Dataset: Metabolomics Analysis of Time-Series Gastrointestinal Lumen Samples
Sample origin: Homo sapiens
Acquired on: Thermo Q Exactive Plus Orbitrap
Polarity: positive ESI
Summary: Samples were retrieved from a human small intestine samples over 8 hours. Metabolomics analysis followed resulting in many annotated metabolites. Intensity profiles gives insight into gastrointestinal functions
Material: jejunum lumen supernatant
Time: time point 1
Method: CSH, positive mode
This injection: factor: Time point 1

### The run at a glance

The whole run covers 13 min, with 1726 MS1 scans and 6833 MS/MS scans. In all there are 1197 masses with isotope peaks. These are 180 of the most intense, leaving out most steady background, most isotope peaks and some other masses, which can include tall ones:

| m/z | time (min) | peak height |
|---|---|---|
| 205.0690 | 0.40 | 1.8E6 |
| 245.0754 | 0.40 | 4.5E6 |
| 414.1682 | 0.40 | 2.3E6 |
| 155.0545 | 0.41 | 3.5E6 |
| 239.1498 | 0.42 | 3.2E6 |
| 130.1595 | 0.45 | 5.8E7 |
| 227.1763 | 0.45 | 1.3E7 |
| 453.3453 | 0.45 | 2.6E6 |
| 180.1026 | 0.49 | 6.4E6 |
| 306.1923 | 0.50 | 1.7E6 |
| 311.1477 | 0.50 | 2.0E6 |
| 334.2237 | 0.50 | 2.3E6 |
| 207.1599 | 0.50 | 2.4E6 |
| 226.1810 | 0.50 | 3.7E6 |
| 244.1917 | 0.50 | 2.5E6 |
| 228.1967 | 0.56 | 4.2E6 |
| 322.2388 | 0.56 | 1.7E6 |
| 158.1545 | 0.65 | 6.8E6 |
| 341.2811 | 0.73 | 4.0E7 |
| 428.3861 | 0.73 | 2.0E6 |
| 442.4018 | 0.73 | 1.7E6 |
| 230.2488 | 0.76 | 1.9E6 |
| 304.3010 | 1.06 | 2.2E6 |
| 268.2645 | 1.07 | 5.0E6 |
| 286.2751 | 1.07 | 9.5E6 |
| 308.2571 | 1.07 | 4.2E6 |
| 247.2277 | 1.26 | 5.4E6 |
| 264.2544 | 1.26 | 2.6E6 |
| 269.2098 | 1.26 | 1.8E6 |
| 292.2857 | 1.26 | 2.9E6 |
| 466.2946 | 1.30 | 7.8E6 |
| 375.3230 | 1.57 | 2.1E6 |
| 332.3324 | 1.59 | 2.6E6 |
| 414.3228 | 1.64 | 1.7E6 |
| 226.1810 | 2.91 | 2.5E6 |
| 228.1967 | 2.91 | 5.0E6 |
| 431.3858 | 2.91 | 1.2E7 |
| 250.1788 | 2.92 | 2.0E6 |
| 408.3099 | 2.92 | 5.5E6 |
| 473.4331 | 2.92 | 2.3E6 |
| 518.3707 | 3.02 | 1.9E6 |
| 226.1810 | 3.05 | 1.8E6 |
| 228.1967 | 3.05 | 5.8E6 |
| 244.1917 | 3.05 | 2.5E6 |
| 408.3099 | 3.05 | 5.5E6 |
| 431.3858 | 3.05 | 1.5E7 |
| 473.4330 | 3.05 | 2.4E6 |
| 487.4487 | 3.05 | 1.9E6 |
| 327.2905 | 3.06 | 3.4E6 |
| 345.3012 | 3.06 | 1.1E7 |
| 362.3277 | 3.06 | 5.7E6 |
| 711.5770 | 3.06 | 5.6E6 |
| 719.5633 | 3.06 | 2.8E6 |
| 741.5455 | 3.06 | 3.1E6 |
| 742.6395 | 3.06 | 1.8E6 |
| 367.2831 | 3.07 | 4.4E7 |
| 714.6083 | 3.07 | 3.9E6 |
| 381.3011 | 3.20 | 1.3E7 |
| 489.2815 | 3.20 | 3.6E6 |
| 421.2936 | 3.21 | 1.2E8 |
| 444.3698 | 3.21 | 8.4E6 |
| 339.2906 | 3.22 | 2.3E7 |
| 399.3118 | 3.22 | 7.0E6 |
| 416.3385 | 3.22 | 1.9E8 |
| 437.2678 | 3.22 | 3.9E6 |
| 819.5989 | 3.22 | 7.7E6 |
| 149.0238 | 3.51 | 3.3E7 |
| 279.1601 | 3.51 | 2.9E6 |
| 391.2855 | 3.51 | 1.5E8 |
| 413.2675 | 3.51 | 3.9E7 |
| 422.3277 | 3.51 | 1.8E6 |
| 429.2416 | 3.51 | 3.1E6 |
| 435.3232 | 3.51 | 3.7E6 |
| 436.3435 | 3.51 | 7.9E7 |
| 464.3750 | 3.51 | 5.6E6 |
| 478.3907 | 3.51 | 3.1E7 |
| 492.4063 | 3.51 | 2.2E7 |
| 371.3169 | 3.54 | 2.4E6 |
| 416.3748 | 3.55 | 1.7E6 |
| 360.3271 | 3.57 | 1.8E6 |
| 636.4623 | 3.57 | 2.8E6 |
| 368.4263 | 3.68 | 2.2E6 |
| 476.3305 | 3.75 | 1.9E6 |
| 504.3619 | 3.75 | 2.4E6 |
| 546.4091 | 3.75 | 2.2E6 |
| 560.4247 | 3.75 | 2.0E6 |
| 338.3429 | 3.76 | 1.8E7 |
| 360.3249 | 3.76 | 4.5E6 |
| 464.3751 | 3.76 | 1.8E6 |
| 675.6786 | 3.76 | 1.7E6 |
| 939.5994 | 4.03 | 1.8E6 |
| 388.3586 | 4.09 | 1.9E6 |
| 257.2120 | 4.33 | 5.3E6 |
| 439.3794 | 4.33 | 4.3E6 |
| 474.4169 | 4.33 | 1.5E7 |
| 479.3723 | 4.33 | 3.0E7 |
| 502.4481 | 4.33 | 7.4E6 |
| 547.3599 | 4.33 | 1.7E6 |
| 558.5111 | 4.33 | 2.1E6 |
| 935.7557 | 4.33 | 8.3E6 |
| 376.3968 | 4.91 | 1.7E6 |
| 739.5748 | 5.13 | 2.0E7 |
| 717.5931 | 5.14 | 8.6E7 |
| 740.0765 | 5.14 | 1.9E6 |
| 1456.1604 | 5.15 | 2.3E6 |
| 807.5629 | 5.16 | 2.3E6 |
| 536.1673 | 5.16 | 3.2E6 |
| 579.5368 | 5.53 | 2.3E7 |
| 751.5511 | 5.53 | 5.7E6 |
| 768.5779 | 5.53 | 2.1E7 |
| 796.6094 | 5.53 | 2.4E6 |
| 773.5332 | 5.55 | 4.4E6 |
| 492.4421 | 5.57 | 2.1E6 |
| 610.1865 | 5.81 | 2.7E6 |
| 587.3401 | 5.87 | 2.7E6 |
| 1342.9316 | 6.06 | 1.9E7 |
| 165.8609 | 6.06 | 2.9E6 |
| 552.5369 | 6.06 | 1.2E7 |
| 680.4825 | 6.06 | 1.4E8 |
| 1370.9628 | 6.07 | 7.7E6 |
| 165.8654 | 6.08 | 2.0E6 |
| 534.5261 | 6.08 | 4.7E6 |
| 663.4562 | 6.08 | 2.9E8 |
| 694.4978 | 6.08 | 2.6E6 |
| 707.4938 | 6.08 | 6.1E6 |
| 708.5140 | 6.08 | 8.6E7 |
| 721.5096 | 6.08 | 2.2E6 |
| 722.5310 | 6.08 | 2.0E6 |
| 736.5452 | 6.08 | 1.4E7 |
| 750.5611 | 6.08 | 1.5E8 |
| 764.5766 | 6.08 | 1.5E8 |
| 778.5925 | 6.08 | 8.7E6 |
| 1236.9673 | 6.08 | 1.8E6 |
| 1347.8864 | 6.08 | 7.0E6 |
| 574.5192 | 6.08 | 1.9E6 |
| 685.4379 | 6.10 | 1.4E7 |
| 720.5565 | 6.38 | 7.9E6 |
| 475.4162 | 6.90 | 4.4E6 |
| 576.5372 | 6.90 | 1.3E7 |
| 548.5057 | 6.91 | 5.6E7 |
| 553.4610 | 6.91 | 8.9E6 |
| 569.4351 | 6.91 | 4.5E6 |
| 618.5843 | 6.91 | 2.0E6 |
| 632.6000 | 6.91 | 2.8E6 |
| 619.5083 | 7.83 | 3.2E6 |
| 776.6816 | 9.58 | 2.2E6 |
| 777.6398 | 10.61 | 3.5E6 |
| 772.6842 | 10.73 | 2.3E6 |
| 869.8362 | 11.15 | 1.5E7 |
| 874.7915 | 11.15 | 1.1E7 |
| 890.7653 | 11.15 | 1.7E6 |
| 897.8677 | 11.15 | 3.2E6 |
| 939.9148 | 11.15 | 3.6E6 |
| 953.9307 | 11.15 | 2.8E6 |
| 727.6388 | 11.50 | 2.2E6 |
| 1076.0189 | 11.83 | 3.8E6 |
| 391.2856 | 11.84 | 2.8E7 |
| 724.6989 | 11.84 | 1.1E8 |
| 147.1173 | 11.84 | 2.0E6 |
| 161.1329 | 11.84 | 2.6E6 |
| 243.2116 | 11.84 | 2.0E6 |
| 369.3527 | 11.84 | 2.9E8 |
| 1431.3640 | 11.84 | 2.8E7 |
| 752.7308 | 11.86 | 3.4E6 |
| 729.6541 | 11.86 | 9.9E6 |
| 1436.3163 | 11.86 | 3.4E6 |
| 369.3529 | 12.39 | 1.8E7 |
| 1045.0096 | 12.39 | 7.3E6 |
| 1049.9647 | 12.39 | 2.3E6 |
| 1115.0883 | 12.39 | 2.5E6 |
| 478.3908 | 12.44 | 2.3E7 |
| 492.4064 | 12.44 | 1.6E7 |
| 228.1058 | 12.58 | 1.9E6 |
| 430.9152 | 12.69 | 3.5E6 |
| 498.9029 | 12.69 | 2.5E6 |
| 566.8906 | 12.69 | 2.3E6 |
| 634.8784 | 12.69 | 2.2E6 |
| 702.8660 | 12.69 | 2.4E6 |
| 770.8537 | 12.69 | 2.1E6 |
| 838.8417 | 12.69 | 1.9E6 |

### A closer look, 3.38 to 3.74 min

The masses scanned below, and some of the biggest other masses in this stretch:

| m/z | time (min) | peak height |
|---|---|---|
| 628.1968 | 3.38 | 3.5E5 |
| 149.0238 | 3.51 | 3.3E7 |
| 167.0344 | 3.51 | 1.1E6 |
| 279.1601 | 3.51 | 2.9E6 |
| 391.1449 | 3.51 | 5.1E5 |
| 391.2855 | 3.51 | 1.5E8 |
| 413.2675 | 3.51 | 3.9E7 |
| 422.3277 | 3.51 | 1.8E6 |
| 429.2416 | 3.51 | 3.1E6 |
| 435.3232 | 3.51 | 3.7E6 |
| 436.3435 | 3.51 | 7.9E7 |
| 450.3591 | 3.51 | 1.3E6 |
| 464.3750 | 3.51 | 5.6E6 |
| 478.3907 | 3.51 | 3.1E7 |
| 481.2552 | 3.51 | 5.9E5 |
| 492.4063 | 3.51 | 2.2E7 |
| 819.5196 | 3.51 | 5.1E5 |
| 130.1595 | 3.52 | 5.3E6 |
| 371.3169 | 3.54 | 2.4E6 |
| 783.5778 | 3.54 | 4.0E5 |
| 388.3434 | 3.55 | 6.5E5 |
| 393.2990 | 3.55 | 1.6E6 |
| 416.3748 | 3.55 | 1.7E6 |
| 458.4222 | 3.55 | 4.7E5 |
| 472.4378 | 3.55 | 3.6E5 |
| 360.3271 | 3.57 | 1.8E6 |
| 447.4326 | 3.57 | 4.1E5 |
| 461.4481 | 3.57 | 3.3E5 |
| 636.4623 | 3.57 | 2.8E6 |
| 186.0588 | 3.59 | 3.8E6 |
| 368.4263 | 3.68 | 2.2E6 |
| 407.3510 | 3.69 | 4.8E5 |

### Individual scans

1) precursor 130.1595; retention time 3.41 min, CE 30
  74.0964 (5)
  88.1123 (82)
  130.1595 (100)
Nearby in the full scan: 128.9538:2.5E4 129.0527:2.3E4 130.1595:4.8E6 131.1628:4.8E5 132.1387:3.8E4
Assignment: Ion formula C8H20N+; adduct and structure open. Estimated probability 1.00. Class: Organonitrogen compounds.
Fragment ions: 74.0964: C4H12N+ loss of C4H8 | 88.1123: C5H14N+ loss of C3H6 | 130.1595: C8H20N+ precursor

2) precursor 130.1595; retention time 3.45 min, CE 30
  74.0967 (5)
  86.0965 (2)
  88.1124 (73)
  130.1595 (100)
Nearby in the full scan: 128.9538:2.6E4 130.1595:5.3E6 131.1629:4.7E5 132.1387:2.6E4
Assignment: Ion formula C8H20N+; adduct and structure open. Estimated probability 1.00. Class: Organonitrogen compounds.
Fragment ions: 74.0967: C4H12N+ loss of C4H8 | 88.1124: C5H14N+ loss of C3H6 | 130.1595: C8H20N+ precursor

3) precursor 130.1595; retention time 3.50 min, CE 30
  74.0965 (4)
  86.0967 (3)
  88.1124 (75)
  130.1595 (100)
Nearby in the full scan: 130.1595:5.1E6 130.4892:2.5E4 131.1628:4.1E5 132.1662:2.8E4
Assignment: Ion formula C8H20N+; adduct and structure open. Estimated probability 1.00. Class: Organonitrogen compounds.
Fragment ions: 74.0965: C4H12N+ loss of C4H8 | 88.1124: C5H14N+ loss of C3H6 | 130.1595: C8H20N+ precursor

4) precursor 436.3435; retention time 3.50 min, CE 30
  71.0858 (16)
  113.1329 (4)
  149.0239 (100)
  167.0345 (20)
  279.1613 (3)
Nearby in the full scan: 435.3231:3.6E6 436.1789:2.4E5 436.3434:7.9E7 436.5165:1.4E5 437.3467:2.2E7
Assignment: Ion C26H46NO4+, likely [M+NH4]+ of C26H42O4; structure open. Estimated probability 0.93. Class: Benzene and substituted derivatives.
Fragment ions: 71.0858: C5H11+ | 149.0239: C8H5O3+ | 167.0345: C8H7O4+
Candidates for C26H42O4 [M+NH4]+, with the chance of each: Dinonyl phthalate, CCCCCCCCCOC(=O)c1ccccc1C(=O)OCCCCCCCCC: 0.11 | Octyl decyl phthalate, CCCCCCCCCCOC(=O)c1ccccc1C(=O)OCCCCCCCC: 0.05 | 1-O-heptyl 2-O-undecyl benzene-1,2-dicarboxylate, CCCCCCCCCCCOC(=O)c1ccccc1C(=O)OCCCCCCC: 0.04 | bis(2-ethylheptyl) benzene-1,2-dicarboxylate, CCCCCC(CC)COC(=O)c1ccccc1C(=O)OCC(CC)CCCCC: 0.03 | none of these: 0.77

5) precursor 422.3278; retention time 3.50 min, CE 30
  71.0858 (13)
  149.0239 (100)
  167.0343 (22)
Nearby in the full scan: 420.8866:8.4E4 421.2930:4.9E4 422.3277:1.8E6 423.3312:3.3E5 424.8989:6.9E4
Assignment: Ion C25H44NO4+, likely [M+NH4]+ of C25H40O4; structure open. Estimated probability 0.93. Class: Benzene and substituted derivatives.
Fragment ions: 71.0858: C5H11+ | 149.0239: C8H5O3+ | 167.0343: C8H7O4+

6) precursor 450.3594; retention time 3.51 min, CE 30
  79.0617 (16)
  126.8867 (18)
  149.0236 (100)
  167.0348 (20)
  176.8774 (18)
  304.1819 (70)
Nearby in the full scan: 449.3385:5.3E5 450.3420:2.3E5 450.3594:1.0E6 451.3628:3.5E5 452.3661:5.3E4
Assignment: Best ion formula, uncertain: C27H48NO4+.

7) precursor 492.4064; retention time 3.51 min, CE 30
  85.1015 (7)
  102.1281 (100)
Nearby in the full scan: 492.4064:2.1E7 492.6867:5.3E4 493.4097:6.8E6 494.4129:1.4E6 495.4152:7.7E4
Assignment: Best ion formula, uncertain: C30H54NO4+. Estimated probability 0.69.
Fragment ions: 85.1015: C6H13+ | 102.1281: C6H16N+

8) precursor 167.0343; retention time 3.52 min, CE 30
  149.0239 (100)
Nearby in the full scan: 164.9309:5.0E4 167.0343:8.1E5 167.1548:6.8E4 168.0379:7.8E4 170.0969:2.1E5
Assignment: Elutes with scan 4, whose fragments include this mass, so it may be a piece broken off in the ion source. Going by this scan only: Best ion formula, uncertain: C8H7O4+. May be an in-source fragment. Estimated probability 0.79.
Fragment ions: 149.0239: C8H5O3+ loss of H2O

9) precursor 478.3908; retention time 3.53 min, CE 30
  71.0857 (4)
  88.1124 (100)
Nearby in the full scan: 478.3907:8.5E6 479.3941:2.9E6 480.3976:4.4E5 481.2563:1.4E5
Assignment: Best ion formula, uncertain: C29H52NO4+. Estimated probability 0.81.
Fragment ions: 88.1124: C5H14N+

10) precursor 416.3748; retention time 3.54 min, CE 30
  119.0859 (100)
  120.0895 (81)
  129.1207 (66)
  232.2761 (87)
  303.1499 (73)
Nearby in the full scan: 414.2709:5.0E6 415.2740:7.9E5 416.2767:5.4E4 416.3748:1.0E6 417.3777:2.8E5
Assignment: Best ion formula, uncertain: C24H50NO4+.

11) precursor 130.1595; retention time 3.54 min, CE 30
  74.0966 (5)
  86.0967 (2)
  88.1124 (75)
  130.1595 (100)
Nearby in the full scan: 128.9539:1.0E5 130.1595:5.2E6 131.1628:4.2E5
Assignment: Ion formula C8H20N+; adduct and structure open. Estimated probability 1.00. Class: Organonitrogen compounds.
Fragment ions: 74.0966: C4H12N+ loss of C4H8 | 88.1124: C5H14N+ loss of C3H6 | 130.1595: C8H20N+ precursor

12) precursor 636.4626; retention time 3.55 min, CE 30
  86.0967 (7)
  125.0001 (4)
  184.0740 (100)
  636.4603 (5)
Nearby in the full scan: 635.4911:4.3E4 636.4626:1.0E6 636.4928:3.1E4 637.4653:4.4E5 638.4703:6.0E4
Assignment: Level 3: PC 25:0 | C33H66NO8P | [M+H]+. Only the total of carbons and double bonds is known.
Fragment ions: 86.0967: C5H12N+ | 184.0740: C5H15NO4P+ | 636.4603: C33H67NO8P+ precursor

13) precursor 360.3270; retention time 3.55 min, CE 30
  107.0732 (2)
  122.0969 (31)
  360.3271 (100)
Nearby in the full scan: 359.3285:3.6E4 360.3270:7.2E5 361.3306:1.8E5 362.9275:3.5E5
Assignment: Ion C24H42NO+, likely [M+H]+ of C24H41NO; structure open. Estimated probability 0.96. Class: Benzene and substituted derivatives.
Fragment ions: 122.0969: C8H12N+ | 360.3271: C24H42NO+ precursor
Candidates for C24H41NO [M+H]+, with the chance of each: N-(2,6-dimethylphenyl)hexadecanamide, CCCCCCCCCCCCCCCC(=O)Nc1c(C)cccc1C: 0.10 | N-(4-ethylphenyl)hexadecanamide, CCCCCCCCCCCCCCCC(=O)Nc1ccc(CC)cc1: 0.09 | none of these: 0.81

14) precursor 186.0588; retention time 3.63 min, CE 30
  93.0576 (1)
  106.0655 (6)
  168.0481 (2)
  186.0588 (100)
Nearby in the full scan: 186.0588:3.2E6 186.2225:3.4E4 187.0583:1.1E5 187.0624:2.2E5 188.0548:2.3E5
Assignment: Best ion formula, uncertain: C8H12NO2S+. This spectrum alone may not be enough to confirm it. Estimated probability 0.82.
Fragment ions: 93.0576: C6H7N+• | 106.0655: C7H8N+ loss of CH4O2S | 168.0481: C8H10NOS+ loss of H2O | 186.0588: C8H12NO2S+ precursor

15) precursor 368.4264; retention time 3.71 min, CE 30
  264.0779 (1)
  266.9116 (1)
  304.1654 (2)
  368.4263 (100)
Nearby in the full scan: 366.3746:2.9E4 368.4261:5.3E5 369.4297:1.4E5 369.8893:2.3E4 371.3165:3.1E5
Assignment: Best ion formula, uncertain: C25H54N+.

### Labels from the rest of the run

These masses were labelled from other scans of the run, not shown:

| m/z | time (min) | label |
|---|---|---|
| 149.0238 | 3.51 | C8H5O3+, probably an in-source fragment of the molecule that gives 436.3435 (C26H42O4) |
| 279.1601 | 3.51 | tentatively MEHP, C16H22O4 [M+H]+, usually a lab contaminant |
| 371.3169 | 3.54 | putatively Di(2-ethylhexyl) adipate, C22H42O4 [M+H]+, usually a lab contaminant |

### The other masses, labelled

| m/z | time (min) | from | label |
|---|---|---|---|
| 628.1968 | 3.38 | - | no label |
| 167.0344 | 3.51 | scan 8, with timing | C8H7O4+, probably an in-source fragment of the molecule that gives 436.3435 (C26H42O4) |
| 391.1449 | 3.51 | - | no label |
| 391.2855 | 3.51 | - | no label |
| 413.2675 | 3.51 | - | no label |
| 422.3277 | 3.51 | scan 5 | probably C25H40O4 [M+NH4]+ |
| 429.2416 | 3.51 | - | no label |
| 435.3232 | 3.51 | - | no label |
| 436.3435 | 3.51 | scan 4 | probably C26H42O4 [M+NH4]+ |
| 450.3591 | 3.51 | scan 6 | tentatively C27H48NO4+ |
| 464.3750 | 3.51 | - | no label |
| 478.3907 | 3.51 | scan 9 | tentatively C29H52NO4+ |
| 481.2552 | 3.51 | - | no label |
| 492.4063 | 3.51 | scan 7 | tentatively C30H54NO4+ |
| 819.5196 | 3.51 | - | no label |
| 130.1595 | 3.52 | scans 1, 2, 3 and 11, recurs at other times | C8H20N+ (perhaps background, or a peak's tail) |
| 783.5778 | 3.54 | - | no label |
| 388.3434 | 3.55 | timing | probably [M+NH4]+ of the molecule that gives 371.3169 (putatively Di(2-ethylhexyl) adipate), usually a lab contaminant |
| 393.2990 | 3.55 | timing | probably [M+Na]+ of the molecule that gives 371.3169 (putatively Di(2-ethylhexyl) adipate), usually a lab contaminant |
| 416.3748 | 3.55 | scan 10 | tentatively C24H50NO4+ |
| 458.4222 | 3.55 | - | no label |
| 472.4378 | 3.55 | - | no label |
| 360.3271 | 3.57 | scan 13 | probably C24H41NO [M+H]+ |
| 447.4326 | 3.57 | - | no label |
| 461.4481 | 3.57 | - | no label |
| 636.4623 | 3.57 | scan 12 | PC 25:0, C33H66NO8P [M+H]+ |
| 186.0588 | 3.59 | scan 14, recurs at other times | tentatively C8H12NO2S+ (perhaps background, or a peak's tail) |
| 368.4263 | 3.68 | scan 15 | tentatively C25H54N+ |
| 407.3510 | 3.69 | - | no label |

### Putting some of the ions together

- At 3.51 min, 3 masses probably come from one molecule, C26H42O4: 436.3435 [M+NH4]+, 149.0238 fragment and 167.0344 fragment.
- At 3.54 min, 3 masses probably come from one molecule, putatively Di(2-ethylhexyl) adipate (C22H42O4), usually a lab contaminant: 371.3169 [M+H]+, 393.2990 [M+Na]+ and 388.3434 [M+NH4]+.